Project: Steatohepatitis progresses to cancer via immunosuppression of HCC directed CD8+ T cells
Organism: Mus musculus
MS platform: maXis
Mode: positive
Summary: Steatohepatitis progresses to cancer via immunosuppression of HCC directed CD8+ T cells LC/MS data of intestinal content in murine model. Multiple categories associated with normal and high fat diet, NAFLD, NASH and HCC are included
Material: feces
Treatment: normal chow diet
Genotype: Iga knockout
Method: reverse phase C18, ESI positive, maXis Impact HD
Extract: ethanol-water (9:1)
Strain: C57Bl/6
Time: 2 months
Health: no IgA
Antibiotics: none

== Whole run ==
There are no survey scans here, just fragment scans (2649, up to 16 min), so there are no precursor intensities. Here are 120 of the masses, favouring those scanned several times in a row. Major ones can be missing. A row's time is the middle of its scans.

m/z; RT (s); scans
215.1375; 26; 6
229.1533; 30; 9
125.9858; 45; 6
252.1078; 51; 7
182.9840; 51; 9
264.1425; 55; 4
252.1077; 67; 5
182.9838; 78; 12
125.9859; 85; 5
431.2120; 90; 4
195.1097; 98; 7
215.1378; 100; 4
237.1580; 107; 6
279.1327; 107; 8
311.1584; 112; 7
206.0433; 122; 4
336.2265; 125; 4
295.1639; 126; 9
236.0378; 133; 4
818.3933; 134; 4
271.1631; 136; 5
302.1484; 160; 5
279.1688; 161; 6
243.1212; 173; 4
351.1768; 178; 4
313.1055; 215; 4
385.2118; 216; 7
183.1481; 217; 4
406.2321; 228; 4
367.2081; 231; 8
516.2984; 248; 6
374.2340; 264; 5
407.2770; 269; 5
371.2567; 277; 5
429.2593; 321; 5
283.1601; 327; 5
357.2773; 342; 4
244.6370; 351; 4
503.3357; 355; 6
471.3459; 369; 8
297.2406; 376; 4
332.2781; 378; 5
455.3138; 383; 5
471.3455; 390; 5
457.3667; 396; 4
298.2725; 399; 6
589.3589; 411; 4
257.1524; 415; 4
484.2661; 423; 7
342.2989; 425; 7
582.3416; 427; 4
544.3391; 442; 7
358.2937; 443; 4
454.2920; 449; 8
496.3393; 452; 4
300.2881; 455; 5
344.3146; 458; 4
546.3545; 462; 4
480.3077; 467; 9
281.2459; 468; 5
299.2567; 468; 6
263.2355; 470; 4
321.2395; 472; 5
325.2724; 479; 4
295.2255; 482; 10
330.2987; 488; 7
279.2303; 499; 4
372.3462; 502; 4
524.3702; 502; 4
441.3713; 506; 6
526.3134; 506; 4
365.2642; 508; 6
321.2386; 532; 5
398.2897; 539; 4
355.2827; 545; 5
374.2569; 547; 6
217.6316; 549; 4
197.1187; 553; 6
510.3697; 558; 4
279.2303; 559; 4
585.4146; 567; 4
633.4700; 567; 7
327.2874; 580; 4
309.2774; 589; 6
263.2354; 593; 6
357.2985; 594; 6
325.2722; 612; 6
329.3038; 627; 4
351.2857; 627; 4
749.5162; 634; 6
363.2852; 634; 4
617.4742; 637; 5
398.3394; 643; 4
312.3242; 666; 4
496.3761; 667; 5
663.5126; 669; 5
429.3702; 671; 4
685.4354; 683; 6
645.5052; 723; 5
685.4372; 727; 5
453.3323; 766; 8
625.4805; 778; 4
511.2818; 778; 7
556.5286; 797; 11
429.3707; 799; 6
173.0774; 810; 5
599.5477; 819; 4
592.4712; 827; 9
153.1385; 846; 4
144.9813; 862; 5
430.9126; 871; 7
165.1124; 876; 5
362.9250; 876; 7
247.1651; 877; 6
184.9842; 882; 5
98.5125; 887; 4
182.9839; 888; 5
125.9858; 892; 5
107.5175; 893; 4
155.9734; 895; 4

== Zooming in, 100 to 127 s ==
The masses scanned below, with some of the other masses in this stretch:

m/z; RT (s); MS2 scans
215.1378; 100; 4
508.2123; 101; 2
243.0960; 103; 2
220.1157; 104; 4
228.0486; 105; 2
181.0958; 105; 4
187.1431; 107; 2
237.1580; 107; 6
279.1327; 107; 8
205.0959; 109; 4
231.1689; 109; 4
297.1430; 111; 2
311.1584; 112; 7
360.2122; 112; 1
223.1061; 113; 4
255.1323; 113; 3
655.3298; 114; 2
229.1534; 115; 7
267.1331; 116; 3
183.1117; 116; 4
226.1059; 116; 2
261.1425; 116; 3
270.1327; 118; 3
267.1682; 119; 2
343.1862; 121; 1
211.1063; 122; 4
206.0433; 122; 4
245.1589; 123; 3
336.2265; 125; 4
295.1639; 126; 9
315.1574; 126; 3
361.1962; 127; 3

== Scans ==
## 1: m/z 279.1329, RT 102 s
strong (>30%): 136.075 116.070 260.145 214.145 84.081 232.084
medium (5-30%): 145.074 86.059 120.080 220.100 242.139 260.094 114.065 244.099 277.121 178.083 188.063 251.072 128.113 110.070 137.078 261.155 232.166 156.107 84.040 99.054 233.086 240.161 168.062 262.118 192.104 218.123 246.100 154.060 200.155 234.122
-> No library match. Formula: undetermined. Small ions: 120.080 C8H10N+, 116.070 C5H10NO2+, 86.059 C4H8NO+, 84.081 C5H10N+. Possible markers: 120.080 (phenylalanine immonium), 84.081 (lysine or pipecolate immonium).

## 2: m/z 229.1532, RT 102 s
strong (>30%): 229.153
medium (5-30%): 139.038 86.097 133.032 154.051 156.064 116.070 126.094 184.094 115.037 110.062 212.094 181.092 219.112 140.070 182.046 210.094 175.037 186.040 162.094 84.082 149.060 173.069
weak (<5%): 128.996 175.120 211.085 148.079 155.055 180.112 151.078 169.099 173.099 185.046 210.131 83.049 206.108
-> Ion formula C11H21N2O3+; adduct and structure open. This scan alone may not settle the call.

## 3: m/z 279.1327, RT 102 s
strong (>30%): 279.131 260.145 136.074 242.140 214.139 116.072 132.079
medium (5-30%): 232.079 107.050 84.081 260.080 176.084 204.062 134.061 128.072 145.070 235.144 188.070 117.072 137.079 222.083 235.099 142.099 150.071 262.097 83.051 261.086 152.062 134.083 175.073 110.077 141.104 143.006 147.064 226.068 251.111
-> Tentative composition C14H19N2O4+. This scan alone may not settle the call.

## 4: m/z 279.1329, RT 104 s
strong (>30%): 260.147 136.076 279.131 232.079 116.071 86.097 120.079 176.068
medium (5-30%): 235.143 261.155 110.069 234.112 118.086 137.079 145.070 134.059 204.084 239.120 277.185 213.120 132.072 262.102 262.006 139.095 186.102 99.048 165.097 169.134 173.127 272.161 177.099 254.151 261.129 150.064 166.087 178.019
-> Ion formula C14H19N2O4+; adduct and structure open. This scan alone may not settle the call.

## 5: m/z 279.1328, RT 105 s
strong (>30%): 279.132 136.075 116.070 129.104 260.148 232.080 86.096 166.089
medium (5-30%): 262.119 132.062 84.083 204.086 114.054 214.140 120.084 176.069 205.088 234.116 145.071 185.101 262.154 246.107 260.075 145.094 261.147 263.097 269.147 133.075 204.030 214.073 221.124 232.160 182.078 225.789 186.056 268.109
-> Ion formula C14H19N2O4+; adduct and structure open. This scan alone may not settle the call. Much of the strong signal is not assigned to this ion.

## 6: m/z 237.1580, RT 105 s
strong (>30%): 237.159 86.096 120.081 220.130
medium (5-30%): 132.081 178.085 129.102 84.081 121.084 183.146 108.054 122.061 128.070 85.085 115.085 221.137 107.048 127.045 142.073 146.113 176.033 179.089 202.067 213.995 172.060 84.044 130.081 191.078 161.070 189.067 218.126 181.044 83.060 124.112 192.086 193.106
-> Tentative composition C13H21N2O2+. This scan alone may not settle the call. (p = 0.87).
Peak formulas, by exact mass:
  83.060: C4H7N2+ loss of C9H14O2
  84.044: C4H6NO+ loss of C9H15NO
  84.081: C5H10N+ loss of C8H11NO2
  86.096: C5H12N+ loss of C8H9NO2
  107.048: C7H7O+ loss of C6H14N2O
  115.085: C5H11N2O+ loss of C8H10O
  120.081: C8H10N+ loss of C5H11NO2
  124.112: C8H14N+ loss of C5H7NO2
  128.070: C6H10NO2+ loss of C7H11N
  129.102: C6H13N2O+ loss of C7H8O
  132.081: C9H10N+ loss of C4H11NO2
  178.085: C10H12NO2+ loss of C3H9N
  220.130: C13H18NO2+ loss of NH3
  237.159: precursor

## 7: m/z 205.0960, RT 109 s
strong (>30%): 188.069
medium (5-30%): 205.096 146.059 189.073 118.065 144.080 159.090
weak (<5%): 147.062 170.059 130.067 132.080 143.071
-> C11H12N2O2, seen as [M+H]+. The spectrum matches Tryptophan, NC(Cc1c[nH]c2ccccc12)C(=O)O (MSI level 2). Alternative with the same formula: O=C(O)CNCc1c[nH]c2ccccc12. (Organoheterocyclic compounds > Indoles and derivatives).
Peak formulas, by exact mass:
  118.065: C8H8N+ loss of C3H5NO2
  132.080: C9H10N+ loss of C2H3NO2
  144.080: C10H10N+ loss of CH3NO2
  146.059: C9H8NO+ loss of C2H5NO
  159.090: C10H11N2+ loss of CH2O2
  170.059: C11H8NO+ loss of H2O + NH3
  188.069: C11H10NO2+ loss of NH3
  205.096: precursor

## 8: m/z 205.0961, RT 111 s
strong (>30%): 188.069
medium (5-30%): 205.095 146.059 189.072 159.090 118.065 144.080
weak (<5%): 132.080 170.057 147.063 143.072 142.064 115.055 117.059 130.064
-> Level 2: Tryptophan | C11H12N2O2 | [M+H]+ | NC(Cc1c[nH]c2ccccc12)C(=O)O Could also be O=C(O)CNCc1c[nH]c2ccccc12. Class: Organoheterocyclic compounds > Indoles and derivatives.
Peak formulas, by exact mass:
  118.065: C8H8N+ loss of C3H5NO2
  132.080: C9H10N+ loss of C2H3NO2
  144.080: C10H10N+ loss of CH3NO2
  146.059: C9H8NO+ loss of C2H5NO
  159.090: C10H11N2+ loss of CH2O2
  188.069: C11H10NO2+ loss of NH3
  205.095: precursor

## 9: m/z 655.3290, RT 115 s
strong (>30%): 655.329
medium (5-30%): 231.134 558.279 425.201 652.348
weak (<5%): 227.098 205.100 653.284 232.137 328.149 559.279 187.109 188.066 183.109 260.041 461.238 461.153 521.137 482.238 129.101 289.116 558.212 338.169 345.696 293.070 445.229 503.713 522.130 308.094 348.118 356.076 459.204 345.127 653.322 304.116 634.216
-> Ion C29H47N6O11+, likely [M+H]+ of C29H46N6O11; structure open. (p = 0.89). Likely class: Carboxylic acids and derivatives. This scan alone may not settle the call.
Structure candidates for C29H46N6O11 [M+H]+, most likely first:
  0.13 CC(C)C(NC(=O)C1CC(O)CN1C(=O)C(NC(=O)C1CC(O)CN1C(=O)C1CC(O)CN1C(=O)C1CCCN1)C(C)O)C(=O)O (in silico)
  0.87 something else
Peak formulas, by exact mass:
  129.101: C6H13N2O+
  183.109: C4H15N4O4+
  188.066: C6H10N3O4+
  205.100: C16H13+
  227.098: C5H15N4O6+
  328.149: C14H22N3O6+
  338.169: C16H24N3O5+
  461.153: C17H25N4O11+ loss of C12H22N2
  558.279: C24H40N5O10+ loss of C5H7NO
  655.329: precursor

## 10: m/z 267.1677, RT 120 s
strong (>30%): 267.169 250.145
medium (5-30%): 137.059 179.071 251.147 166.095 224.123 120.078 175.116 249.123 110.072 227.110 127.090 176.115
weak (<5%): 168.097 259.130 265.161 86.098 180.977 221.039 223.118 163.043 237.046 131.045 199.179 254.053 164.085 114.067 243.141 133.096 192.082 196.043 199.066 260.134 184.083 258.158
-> Ion formula C14H23N2O3+; adduct and structure open. This scan alone may not settle the call. (p = 0.90).
Structure candidates for C14H22N2O3 [M+H]+, most likely first:
  0.11 COc1cc(CCC(=O)NCCCCN)ccc1O
  0.89 something else
Peak formulas, by exact mass:
  131.045: C4H7N2O3+ loss of C10H16
  133.096: C5H13N2O2+ loss of C9H10O
  137.059: C8H9O2+ loss of C6H14N2O
  179.071: C10H11O3+ loss of C4H12N2
  250.145: C14H20NO3+ loss of NH3
  267.169: precursor

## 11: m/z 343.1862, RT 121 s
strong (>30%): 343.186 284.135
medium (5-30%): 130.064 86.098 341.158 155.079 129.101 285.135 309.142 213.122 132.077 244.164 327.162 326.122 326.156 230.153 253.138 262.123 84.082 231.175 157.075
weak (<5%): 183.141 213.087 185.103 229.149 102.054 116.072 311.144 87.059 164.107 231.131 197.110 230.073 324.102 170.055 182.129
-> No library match. Formula: undetermined. Small ions: 102.054 C4H8NO2+, 84.082 C5H10N+. Possible markers: 84.082 (lysine or pipecolate immonium).

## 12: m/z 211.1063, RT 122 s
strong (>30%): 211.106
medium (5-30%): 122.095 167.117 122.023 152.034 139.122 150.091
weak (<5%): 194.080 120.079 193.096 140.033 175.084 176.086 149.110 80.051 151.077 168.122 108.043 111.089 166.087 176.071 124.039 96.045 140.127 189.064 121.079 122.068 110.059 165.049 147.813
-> Ion formula C10H15N2O3+; adduct and structure open. (p = 1.00).
Peak formulas, by exact mass:
  96.045: C5H6NO+ loss of C5H9NO2
  108.043: C6H6NO+ loss of C4H9NO2
  111.089: C6H11N2+ loss of C4H4O3
  120.079: C8H10N+ loss of C2H5NO3
  122.023: C6H4NO2+ loss of C4H11NO
  122.095: C8H12N+ loss of C2H3NO3
  124.039: C6H6NO2+ loss of C4H9NO
  139.122: C8H15N2+ loss of C2O3
  140.033: C6H6NO3+ loss of C4H9N
  150.091: C9H12NO+ loss of CH3NO2
  152.034: C7H6NO3+ loss of C3H9N
  167.117: C9H15N2O+ loss of CO2
  176.071: C10H10NO2+ loss of H2O + NH3
  193.096: C10H13N2O2+ loss of H2O
  194.080: C10H12NO3+ loss of NH3
  211.106: precursor

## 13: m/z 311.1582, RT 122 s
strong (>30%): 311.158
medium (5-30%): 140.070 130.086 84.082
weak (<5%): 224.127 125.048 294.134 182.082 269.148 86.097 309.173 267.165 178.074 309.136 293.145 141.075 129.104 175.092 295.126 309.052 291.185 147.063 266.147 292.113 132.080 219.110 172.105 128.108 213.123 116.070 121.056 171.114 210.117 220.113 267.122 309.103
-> Tentative composition C15H23N2O5+. This scan alone may not settle the call. (p = 0.68).
Peak formulas, by exact mass:
  84.082: C5H10N+
  86.097: C5H12N+
  116.070: C5H10NO2+ loss of C10H13NO3
  128.108: C7H14NO+ loss of C8H9NO4
  130.086: C6H12NO2+ loss of C9H11NO3
  132.080: C9H10N+ loss of C6H13NO5
  140.070: C7H10NO2+ loss of C8H13NO3
  147.063: C6H11O4+ loss of C9H12N2O
  213.123: C10H17N2O3+ loss of C5H6O2
  219.110: C12H15N2O2+ loss of C3H8O3
  224.127: C12H18NO3+ loss of C3H5NO2
  267.122: C14H19O5+ loss of CH4N2
  269.148: C13H21N2O4+ loss of C2H2O
  294.134: C15H20NO5+ loss of NH3
  295.126: C14H19N2O5+ loss of CH4
  311.158: precursor

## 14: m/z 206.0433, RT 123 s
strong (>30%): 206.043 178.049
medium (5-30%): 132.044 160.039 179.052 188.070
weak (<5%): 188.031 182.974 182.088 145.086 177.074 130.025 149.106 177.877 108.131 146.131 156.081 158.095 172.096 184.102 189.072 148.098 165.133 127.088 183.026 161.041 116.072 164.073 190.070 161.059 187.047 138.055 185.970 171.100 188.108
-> Ion formula C10H8NO4+; adduct and structure open. This scan alone may not settle the call. (p = 0.98).
Structure candidates for C10H7NO4 [M+H]+, most likely first:
  0.32 xanthurenic acid, O=C(O)c1cc(O)c2cccc(O)c2n1
  0.05 6-hydroxykynurenic acid, O=C(O)c1cc(=O)c2cc(O)ccc2[nH]1
  0.63 something else
Peak formulas, by exact mass:
  132.044: C8H6NO+ loss of C2H2O3
  160.039: C9H6NO2+ loss of CH2O2
  178.049: C9H8NO3+ loss of CO
  188.031: C10H6NO3+ loss of H2O
  206.043: precursor

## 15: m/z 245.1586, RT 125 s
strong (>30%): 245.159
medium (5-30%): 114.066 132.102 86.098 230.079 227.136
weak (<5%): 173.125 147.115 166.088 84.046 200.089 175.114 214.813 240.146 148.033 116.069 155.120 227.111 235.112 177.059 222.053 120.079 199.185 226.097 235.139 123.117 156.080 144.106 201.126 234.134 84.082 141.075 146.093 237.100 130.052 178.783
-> Tentative composition C10H21N4O3+. This scan alone may not settle the call.

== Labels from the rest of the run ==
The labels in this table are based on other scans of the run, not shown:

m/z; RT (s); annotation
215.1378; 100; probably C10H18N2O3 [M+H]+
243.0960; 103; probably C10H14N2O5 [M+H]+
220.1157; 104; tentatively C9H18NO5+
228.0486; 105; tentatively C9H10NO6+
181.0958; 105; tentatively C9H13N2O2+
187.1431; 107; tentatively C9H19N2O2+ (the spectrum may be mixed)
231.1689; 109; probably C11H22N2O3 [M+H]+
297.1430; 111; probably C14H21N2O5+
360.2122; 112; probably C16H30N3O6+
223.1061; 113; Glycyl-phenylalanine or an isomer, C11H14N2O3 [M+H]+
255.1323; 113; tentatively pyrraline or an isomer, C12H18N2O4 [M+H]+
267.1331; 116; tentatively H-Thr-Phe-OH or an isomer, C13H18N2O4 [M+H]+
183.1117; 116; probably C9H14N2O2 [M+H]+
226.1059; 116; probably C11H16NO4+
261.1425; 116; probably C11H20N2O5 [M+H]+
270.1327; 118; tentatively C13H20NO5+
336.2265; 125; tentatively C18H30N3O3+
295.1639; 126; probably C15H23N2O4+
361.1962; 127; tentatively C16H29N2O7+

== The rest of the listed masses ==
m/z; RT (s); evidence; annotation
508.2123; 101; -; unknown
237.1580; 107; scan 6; tentatively C13H21N2O2+
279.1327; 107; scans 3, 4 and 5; tentatively C14H19N2O4+
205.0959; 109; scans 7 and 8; putatively Tryptophan or an isomer, C11H12N2O2 [M+H]+
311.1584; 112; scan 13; tentatively C15H23N2O5+
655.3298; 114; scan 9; probably C29H46N6O11 [M+H]+
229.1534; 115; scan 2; probably C11H21N2O3+
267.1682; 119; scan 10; probably C14H23N2O3+
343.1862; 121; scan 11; unknown
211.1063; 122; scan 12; C10H15N2O3+
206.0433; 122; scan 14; probably C10H8NO4+
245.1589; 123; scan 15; tentatively C10H21N4O3+
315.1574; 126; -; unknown